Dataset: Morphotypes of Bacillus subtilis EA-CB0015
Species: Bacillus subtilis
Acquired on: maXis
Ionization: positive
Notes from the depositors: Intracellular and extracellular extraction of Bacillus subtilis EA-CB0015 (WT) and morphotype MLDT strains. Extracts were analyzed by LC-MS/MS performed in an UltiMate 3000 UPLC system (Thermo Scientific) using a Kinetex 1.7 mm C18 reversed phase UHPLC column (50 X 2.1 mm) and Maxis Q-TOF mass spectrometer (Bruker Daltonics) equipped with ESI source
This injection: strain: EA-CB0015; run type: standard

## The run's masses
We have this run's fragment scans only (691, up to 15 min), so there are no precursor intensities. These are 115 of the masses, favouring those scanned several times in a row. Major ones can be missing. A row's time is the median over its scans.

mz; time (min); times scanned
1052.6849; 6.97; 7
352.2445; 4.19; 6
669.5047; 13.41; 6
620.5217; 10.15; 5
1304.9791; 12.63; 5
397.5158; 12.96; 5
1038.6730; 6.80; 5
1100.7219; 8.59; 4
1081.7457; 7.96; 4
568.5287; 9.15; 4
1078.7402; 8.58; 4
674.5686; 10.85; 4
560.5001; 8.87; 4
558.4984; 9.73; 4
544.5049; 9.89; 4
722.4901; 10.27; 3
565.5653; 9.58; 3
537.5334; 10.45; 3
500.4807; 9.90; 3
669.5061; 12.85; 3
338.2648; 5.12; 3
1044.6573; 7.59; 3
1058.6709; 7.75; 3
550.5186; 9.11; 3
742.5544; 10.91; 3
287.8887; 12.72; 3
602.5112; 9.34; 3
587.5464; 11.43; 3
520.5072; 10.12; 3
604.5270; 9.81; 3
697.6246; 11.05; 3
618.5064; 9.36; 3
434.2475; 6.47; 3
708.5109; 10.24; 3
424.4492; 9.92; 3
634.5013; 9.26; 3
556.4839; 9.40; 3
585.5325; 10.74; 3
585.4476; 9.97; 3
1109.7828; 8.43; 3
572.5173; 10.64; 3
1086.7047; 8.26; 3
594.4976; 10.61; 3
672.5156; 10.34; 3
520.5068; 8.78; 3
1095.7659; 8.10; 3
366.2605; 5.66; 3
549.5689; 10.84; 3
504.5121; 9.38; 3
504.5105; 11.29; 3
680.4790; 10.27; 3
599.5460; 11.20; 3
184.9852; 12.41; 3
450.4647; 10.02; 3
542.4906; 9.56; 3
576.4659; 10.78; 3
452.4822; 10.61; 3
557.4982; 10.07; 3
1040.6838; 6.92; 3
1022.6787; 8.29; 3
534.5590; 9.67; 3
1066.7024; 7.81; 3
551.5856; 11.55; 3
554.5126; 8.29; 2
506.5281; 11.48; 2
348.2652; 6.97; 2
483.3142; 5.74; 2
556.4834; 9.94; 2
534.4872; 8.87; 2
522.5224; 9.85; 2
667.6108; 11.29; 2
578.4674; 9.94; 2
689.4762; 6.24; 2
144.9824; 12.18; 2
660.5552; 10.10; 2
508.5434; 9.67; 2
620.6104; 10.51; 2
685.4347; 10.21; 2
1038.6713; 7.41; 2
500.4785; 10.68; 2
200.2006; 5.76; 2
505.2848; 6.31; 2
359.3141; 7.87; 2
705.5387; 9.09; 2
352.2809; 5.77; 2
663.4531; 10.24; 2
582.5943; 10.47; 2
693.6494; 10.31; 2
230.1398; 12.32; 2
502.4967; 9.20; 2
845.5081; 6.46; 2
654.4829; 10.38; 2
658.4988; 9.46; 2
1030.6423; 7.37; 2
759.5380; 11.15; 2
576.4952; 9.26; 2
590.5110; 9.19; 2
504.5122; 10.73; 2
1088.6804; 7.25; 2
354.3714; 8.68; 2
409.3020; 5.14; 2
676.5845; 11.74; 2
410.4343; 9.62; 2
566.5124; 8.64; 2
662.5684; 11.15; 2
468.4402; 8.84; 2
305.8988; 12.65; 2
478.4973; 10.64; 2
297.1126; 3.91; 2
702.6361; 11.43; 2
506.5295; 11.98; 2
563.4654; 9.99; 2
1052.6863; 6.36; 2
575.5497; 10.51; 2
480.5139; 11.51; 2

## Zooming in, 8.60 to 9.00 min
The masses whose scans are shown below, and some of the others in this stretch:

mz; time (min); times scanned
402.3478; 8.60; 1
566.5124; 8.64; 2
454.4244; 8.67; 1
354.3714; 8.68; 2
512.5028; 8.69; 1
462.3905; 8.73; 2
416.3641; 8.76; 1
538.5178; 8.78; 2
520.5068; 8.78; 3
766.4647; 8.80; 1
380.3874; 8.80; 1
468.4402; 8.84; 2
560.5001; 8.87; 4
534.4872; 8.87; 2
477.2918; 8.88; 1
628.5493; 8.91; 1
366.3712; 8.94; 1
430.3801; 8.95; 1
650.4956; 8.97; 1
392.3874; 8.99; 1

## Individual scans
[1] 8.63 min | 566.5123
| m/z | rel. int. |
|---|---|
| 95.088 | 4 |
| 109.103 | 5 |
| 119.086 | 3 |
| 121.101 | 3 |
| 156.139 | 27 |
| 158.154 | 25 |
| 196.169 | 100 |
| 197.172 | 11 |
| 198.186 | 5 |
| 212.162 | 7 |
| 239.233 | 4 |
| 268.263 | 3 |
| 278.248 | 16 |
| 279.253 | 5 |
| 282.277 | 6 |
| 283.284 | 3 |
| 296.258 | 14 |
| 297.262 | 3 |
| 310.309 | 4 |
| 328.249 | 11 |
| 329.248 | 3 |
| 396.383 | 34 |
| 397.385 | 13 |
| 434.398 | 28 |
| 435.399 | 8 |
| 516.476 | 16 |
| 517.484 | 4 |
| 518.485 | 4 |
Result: Ion formula probably C35H68NO4+.
Peak assignments:
- 516.476: C34H62NO2+
- 435.399: C32H51+
- 434.398: C28H52NO2+
- 396.383: C25H50NO2+
- 328.249: C18H34NO4+
- 296.258: C18H34NO2+
- 278.248: C18H32NO+
- 198.186: C12H24NO+
- 196.169: C12H22NO+
- 158.154: C9H20NO+
- 156.139: C9H18NO+
- 109.103: C8H13+

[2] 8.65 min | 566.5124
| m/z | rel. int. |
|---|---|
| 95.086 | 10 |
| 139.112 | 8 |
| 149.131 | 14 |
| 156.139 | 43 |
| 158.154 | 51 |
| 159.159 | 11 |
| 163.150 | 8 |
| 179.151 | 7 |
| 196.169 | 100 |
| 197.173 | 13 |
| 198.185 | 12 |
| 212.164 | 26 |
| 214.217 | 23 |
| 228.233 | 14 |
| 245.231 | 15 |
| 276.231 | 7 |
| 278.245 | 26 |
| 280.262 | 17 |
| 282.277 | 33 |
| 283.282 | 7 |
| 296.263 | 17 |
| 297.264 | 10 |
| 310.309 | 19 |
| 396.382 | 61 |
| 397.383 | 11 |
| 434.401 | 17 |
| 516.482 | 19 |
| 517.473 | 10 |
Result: Ion formula probably C35H68NO4+.
Peak assignments:
- 516.482: C34H62NO2+
- 434.401: C28H52NO2+
- 396.382: C25H50NO2+
- 310.309: C20H40NO+
- 280.262: C18H34NO+
- 276.231: C18H30NO+
- 228.233: C14H30NO+
- 214.217: C13H28NO+
- 212.164: C12H22NO2+
- 198.185: C12H24NO+
- 196.169: C12H22NO+
- 163.150: C12H19+
- 158.154: C9H20NO+
- 156.139: C9H18NO+
- 139.112: C9H15O+
- 95.086: C7H11+

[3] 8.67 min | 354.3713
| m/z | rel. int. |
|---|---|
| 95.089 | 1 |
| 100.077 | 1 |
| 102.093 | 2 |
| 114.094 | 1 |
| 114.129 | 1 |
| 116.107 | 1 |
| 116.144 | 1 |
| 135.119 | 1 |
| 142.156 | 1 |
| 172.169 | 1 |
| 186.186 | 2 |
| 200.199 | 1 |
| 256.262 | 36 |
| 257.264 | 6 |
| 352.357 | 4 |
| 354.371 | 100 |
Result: C23H48NO+; most likely C23H47NO as [M+H]+. No structure assigned. Likely class: Fatty Acyls.
Peak assignments:
- 354.371: C23H48NO+ precursor
- 256.262: C16H34NO+ (loss of C7H14)
- 186.186: C11H24NO+
- 102.093: C5H12NO+
Chance of each structure for C23H47NO [M+H]+:
- N-heptylhexadecanamide, CCCCCCCCCCCCCCCC(=O)NCCCCCCC 0.49
- something else 0.51

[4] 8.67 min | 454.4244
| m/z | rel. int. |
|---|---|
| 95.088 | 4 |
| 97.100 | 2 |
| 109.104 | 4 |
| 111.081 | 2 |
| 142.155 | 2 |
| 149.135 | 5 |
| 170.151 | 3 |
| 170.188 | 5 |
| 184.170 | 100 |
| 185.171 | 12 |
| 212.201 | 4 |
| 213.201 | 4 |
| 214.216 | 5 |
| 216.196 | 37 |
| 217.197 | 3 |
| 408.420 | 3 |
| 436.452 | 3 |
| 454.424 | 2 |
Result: Tentatively the lipid Cer 28:1;O2 (C28H55NO3, [M+H]+).
Peak assignments:
- 216.196: C12H26NO2+
- 214.216: C13H28NO+
- 212.201: C13H26NO+
- 184.170: C11H22NO+

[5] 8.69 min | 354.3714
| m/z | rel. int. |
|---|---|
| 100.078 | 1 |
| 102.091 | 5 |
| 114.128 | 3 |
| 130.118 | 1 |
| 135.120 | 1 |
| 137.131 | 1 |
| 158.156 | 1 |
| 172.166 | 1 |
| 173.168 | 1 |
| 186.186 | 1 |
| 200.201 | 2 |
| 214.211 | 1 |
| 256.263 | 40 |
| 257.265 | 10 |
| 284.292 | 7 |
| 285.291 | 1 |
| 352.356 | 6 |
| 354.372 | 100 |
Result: C23H48NO+; most likely C23H47NO as [M+H]+. No structure assigned. Likely class: Fatty Acyls.
Peak assignments:
- 354.372: C23H48NO+ precursor
- 256.263: C16H34NO+ (loss of C7H14)
- 200.201: C12H26NO+
- 114.128: C7H16N+
- 102.091: C5H12NO+
Chance of each structure for C23H47NO [M+H]+:
- N-heptylhexadecanamide, CCCCCCCCCCCCCCCC(=O)NCCCCCCC 0.49
- something else 0.51

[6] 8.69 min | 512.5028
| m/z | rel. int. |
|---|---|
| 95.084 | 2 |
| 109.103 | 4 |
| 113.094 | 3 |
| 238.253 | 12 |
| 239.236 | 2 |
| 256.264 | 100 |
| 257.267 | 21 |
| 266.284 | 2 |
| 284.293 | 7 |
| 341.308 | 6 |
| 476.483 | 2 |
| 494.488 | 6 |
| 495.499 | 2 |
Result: C32H66NO3+; most likely C32H65NO3 as [M+H]+. No structure assigned.
Peak assignments:
- 341.308: C21H41O3+
- 256.264: C16H34NO+
- 238.253: C16H32N+

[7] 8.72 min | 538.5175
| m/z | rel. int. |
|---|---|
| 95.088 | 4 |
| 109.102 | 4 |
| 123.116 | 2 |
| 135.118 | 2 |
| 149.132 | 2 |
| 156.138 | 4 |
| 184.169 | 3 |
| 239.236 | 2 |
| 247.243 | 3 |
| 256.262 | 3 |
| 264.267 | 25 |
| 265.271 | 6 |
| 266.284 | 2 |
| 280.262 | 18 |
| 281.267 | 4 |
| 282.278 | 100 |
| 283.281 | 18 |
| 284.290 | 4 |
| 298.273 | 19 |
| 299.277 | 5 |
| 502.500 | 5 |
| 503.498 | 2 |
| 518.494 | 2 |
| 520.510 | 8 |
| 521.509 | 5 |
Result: Tentatively the lipid Cer 34:1;O2 (C34H67NO3, [M+H]+).
Peak assignments:
- 520.510: C34H66NO2+ (loss of H2O)
- 502.500: C34H64NO+ (loss of 2 H2O)
- 298.273: C18H36NO2+
- 282.278: C18H36NO+
- 280.262: C18H34NO+
- 264.267: C18H34N+
- 109.102: C8H13+

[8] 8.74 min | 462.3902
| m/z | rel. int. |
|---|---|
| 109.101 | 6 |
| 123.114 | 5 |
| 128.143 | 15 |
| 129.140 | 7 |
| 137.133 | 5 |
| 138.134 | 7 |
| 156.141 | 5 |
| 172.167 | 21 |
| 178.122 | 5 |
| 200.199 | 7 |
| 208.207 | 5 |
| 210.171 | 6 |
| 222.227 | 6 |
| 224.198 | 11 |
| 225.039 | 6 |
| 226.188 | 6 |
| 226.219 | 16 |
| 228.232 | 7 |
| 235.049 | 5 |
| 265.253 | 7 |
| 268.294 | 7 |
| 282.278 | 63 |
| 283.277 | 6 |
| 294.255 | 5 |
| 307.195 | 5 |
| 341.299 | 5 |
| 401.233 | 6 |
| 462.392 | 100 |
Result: Fragments with one fitting formula: 137.133 C10H17+, 129.140 C7H17N2+, 128.143 C8H18N+, 109.101 C8H13+.

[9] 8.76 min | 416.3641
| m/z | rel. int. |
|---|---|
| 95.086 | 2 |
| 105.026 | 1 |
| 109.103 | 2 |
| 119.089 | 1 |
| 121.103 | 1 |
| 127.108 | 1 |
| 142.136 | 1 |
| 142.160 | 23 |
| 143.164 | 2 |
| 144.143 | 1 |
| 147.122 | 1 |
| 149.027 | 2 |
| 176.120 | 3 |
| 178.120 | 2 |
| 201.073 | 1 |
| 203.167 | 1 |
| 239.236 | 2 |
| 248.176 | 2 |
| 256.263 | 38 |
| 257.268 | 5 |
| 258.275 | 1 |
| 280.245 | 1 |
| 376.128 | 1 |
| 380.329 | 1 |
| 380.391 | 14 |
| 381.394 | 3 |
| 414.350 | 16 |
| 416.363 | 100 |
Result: Mass differences fit HCl to 380.391. Fragments with one fitting formula: 142.160 C9H20N+. Candidate ion formulas, none certain: C26H46N3O+ 0.19.

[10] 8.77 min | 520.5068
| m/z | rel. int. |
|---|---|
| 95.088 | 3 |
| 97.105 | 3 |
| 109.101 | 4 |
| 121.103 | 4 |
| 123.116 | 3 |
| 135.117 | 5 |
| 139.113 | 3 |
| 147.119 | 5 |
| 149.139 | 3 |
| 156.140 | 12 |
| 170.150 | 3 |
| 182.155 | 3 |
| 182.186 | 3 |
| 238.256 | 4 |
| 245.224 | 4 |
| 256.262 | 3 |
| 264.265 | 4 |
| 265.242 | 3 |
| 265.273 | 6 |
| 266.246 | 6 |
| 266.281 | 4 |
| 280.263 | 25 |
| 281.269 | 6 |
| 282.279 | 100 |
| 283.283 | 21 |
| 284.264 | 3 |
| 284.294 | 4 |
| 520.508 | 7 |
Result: Appears at about the same time as scan 7, and the two masses fit one molecule, C34H67NO3, as [M+H]+ there and [M+H-H2O]+ here. So this ion is probably C34H66NO2+.
Peak assignments:
- 520.508: C34H66NO2+ precursor
- 282.279: C18H36NO+
- 280.263: C18H34NO+
- 147.119: C11H15+
- 135.117: C10H15+

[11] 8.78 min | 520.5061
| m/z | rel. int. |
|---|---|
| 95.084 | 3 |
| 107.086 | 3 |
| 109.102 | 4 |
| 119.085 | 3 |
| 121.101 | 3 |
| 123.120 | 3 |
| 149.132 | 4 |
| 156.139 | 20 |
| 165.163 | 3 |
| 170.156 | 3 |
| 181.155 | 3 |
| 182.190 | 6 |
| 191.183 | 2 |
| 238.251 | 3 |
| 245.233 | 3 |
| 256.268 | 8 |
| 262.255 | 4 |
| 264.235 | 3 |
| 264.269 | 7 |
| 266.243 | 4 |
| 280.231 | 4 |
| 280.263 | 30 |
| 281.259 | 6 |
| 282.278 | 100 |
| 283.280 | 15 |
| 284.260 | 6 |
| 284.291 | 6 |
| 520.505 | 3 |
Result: Appears at about the same time as scan 7, and together they fit one molecule, C34H67NO3, as [M+H]+ there and [M+H-H2O]+ here. The ion is then C34H66NO2+.
Peak assignments:
- 520.505: C34H66NO2+ precursor
- 284.260: C17H34NO2+
- 282.278: C18H36NO+
- 280.263: C18H34NO+
- 264.269: C18H34N+
- 182.190: C12H24N+
- 156.139: C9H18NO+

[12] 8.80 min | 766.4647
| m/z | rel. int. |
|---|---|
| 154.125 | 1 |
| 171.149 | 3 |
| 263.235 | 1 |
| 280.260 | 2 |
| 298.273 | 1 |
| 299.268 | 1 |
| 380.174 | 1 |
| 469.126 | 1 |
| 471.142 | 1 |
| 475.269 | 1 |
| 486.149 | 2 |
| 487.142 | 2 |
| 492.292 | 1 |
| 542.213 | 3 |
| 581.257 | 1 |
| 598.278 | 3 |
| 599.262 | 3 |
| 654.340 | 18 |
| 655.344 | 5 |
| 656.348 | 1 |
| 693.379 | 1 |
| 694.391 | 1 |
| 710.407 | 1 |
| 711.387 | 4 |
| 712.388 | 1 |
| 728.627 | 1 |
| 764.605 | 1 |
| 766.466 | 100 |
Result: Tentatively Iscotrizinol, CCCCC(CC)COC(=O)c1ccc(Nc2nc(Nc3ccc(C(=O)NC(C)(C)C)cc3)nc(Nc3ccc(C(=O)OCC(CC)CCCC)cc3)n2)cc1 (C44H59N7O5, [M+H]+). Likely class: Benzene and substituted derivatives. A better scan would help confirm this.
Peak assignments:
- 766.466: C44H60N7O5+ precursor
- 710.407: C40H52N7O5+ (loss of C4H8)
- 693.379: C40H49N6O5+ (loss of C4H11N)
- 654.340: C36H44N7O5+
- 598.278: C32H36N7O5+
- 581.257: C32H33N6O5+
- 542.213: C28H28N7O5+
- 486.149: C24H20N7O5+
- 471.142: C24H19N6O5+
- 469.126: C24H17N6O5+
- 299.268: C17H35N2O2+
- 171.149: C9H19N2O+
Chance of each structure for C44H59N7O5 [M+H]+:
- Iscotrizinol, CCCCC(CC)COC(=O)c1ccc(Nc2nc(Nc3ccc(C(=O)NC(C)(C)C)cc3)nc(Nc3ccc(C(=O)OCC(CC)CCCC)cc3)n2)cc1 0.58
- CCCCNC(=O)c1ccc(Nc2nc(Nc3ccc(C(=O)OCC(CC)CCCC)cc3)nc(Nc3ccc(C(=O)OCC(CC)CCCC)cc3)n2)cc1 0.04
- something else 0.38

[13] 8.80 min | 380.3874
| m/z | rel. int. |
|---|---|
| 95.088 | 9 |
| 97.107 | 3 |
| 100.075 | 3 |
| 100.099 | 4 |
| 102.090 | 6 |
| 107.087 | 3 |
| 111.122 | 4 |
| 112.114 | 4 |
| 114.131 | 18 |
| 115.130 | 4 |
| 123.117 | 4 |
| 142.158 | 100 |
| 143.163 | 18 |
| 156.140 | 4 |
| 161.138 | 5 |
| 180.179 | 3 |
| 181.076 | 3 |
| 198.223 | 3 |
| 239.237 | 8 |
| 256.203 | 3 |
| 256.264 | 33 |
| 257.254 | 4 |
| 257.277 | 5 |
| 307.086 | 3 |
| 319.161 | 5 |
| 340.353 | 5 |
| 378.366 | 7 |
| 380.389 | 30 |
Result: Ion formula probably C25H50NO+.
Peak assignments:
- 380.389: C25H50NO+ precursor
- 256.264: C16H34NO+
- 239.237: C16H31O+
- 142.158: C9H20N+

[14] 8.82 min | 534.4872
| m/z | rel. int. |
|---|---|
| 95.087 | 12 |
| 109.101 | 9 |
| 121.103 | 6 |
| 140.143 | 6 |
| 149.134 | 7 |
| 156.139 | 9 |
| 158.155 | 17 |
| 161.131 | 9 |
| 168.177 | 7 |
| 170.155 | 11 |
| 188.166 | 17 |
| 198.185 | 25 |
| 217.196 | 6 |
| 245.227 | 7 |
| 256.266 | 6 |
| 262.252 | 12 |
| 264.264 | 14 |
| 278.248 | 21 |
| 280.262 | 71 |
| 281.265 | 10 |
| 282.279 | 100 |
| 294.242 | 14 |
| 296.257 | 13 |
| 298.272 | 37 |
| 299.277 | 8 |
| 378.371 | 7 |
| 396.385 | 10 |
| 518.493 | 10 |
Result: Ion formula probably C34H64NO3+.
Peak assignments:
- 396.385: C25H50NO2+
- 378.371: C25H48NO+
- 296.257: C18H34NO2+
- 294.242: C18H32NO2+
- 282.279: C18H36NO+
- 280.262: C18H34NO+
- 278.248: C18H32NO+
- 262.252: C18H32N+
- 256.266: C16H34NO+
- 245.227: C18H29+
- 217.196: C16H25+
- 198.185: C12H24NO+
- 188.166: C10H22NO2+
- 170.155: C10H20NO+
- 168.177: C11H22N+
- 158.155: C9H20NO+
- 156.139: C9H18NO+
- 149.134: C11H17+
- 140.143: C9H18N+
- 121.103: C9H13+
- 109.101: C8H13+
- 95.087: C7H11+

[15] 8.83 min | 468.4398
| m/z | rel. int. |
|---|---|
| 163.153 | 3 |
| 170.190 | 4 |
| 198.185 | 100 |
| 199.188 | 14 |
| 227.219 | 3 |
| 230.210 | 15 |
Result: Ion formula probably C29H58NO3+.
Peak assignments:
- 198.185: C12H24NO+

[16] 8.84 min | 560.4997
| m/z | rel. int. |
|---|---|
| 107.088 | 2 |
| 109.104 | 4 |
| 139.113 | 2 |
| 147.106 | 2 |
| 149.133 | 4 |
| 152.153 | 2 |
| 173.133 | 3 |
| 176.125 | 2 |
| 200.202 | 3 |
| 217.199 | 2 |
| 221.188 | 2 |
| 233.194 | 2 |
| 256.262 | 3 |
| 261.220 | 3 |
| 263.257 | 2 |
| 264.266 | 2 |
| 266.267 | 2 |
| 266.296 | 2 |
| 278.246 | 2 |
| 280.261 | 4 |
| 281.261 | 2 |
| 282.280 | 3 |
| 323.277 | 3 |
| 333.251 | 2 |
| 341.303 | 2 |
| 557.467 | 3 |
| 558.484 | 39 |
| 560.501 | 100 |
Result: Ion formula probably C34H67NNaO3+. Another ion of the same compound would help confirm this.

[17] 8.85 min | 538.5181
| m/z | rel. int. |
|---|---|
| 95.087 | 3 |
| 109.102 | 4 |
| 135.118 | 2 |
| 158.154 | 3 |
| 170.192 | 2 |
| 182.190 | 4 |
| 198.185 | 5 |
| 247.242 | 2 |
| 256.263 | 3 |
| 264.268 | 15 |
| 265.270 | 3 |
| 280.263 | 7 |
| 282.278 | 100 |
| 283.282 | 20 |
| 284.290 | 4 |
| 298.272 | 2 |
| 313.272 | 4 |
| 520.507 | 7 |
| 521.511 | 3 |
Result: Ion formula probably C34H68NO3+.
Peak assignments:
- 520.507: C34H66NO2+ (loss of H2O)
- 313.272: C19H37O3+
- 282.278: C18H36NO+
- 280.263: C18H34NO+
- 264.268: C18H34N+
- 198.185: C12H24NO+
- 182.190: C12H24N+

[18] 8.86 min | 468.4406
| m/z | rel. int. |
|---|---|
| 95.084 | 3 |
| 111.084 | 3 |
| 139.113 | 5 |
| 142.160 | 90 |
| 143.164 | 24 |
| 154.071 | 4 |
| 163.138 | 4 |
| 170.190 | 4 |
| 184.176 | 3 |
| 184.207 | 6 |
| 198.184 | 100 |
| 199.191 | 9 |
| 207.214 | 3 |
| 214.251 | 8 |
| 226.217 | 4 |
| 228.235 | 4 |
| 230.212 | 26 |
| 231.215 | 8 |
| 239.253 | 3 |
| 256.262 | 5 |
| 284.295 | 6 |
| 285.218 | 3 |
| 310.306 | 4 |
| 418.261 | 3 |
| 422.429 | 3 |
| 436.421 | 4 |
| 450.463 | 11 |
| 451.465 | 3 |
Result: Ion formula probably C29H58NO3+.
Peak assignments:
- 284.295: C18H38NO+
- 230.212: C13H28NO2+
- 226.217: C14H28NO+
- 198.184: C12H24NO+
- 184.207: C12H26N+
- 170.190: C11H24N+
- 142.160: C9H20N+
- 139.113: C9H15O+

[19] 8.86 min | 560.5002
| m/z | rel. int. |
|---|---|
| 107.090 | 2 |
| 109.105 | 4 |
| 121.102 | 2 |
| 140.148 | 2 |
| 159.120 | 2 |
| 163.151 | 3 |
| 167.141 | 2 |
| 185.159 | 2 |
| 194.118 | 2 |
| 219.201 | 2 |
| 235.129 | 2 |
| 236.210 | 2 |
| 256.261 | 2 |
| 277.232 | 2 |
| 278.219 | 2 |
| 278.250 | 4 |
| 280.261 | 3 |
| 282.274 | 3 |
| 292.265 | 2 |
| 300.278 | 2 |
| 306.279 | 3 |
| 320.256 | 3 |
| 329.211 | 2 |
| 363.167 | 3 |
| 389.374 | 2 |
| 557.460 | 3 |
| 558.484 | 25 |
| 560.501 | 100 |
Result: Ion formula probably C34H67NNaO3+. Another ion of the same compound would help confirm this.

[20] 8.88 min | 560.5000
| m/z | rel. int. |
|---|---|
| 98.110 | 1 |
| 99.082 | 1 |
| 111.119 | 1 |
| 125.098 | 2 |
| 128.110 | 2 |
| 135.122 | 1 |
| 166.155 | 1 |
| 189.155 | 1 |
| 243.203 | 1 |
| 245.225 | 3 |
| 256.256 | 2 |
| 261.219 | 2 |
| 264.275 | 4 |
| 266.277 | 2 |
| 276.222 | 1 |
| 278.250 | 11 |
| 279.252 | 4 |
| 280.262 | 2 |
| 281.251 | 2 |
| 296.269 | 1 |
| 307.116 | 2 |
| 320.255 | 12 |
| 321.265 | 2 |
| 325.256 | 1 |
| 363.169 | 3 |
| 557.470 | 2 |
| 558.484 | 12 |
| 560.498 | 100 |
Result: Ion formula probably C34H67NNaO3+. Another ion of the same compound would help confirm this.

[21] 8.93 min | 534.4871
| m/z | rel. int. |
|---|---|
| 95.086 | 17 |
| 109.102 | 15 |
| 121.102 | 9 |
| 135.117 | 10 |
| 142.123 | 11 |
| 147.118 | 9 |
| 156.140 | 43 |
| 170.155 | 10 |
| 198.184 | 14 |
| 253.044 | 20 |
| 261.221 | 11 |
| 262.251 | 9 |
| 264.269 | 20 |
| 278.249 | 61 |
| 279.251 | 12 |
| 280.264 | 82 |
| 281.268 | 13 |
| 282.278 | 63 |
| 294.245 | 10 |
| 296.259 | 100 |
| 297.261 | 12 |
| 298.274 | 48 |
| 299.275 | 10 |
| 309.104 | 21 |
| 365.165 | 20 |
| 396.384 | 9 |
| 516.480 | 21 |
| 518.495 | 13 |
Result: Ion formula probably C34H64NO3+.
Peak assignments:
- 516.480: C34H62NO2+ (loss of H2O)
- 396.384: C25H50NO2+
- 298.274: C18H36NO2+
- 296.259: C18H34NO2+
- 294.245: C18H32NO2+
- 282.278: C18H36NO+
- 280.264: C18H34NO+
- 278.249: C18H32NO+
- 264.269: C18H34N+
- 261.221: C18H29O+
- 198.184: C12H24NO+
- 170.155: C10H20NO+
- 147.118: C11H15+
- 142.123: C8H16NO+
- 135.117: C10H15+
- 121.102: C9H13+
- 109.102: C8H13+
- 95.086: C7H11+

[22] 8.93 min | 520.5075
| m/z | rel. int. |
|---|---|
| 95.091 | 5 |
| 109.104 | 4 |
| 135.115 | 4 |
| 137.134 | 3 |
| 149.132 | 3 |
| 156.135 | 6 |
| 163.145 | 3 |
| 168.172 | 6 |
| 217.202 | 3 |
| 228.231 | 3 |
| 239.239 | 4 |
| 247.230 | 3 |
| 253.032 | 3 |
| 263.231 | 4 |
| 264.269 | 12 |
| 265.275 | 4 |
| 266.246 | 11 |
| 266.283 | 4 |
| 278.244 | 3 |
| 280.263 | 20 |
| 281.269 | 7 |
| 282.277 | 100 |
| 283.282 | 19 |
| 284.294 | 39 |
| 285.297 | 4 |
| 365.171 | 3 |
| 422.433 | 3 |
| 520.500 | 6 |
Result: This mass peaks at the same time as that of scan 7, and together they fit one molecule, C34H67NO3, as [M+H]+ there and [M+H-H2O]+ here. That would make the ion C34H66NO2+.
Peak assignments:
- 284.294: C18H38NO+
- 282.277: C18H36NO+
- 280.263: C18H34NO+
- 266.246: C17H32NO+
- 264.269: C18H34N+
- 239.239: C16H31O+

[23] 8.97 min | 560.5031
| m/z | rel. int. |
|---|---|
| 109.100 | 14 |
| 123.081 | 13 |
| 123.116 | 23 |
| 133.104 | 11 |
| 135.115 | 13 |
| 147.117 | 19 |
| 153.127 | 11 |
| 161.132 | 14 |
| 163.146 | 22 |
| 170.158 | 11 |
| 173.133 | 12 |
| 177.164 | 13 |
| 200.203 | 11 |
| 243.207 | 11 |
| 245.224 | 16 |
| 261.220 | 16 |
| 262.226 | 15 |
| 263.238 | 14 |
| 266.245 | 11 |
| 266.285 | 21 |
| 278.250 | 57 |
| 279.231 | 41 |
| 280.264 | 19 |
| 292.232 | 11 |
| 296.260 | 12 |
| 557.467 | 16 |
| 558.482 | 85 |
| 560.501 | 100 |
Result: Fragments with one fitting formula: 173.133 C13H17+.

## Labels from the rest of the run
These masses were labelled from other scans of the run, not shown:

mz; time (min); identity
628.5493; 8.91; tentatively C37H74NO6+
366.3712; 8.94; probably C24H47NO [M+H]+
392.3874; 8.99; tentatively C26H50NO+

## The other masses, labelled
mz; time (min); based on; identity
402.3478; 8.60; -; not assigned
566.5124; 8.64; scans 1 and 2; tentatively C35H68NO4+
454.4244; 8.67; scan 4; tentatively Cer 28:1;O2, C28H55NO3 [M+H]+
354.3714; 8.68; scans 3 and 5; probably C23H47NO [M+H]+
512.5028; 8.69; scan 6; probably C32H65NO3 [M+H]+
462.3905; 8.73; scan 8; not assigned
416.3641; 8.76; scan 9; not assigned
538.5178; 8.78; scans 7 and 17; tentatively Cer 34:1;O2, C34H67NO3 [M+H]+
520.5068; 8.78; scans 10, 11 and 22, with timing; probably [M+H-H2O]+ of the molecule that gives 538.5178 (tentatively Cer 34:1;O2)
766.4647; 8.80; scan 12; tentatively Iscotrizinol, C44H59N7O5 [M+H]+, usually a lab contaminant
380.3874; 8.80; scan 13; tentatively C25H50NO+
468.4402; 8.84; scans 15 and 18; tentatively C29H58NO3+
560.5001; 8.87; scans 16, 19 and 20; tentatively C34H67NNaO3+
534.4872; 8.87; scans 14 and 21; tentatively C34H64NO3+
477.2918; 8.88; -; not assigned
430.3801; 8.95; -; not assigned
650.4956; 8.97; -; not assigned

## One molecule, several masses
- At 8.78 min, 2 masses probably come from one molecule, tentatively Cer 34:1;O2 (C34H67NO3): 538.5178 [M+H]+ and 520.5068 [M+H-H2O]+.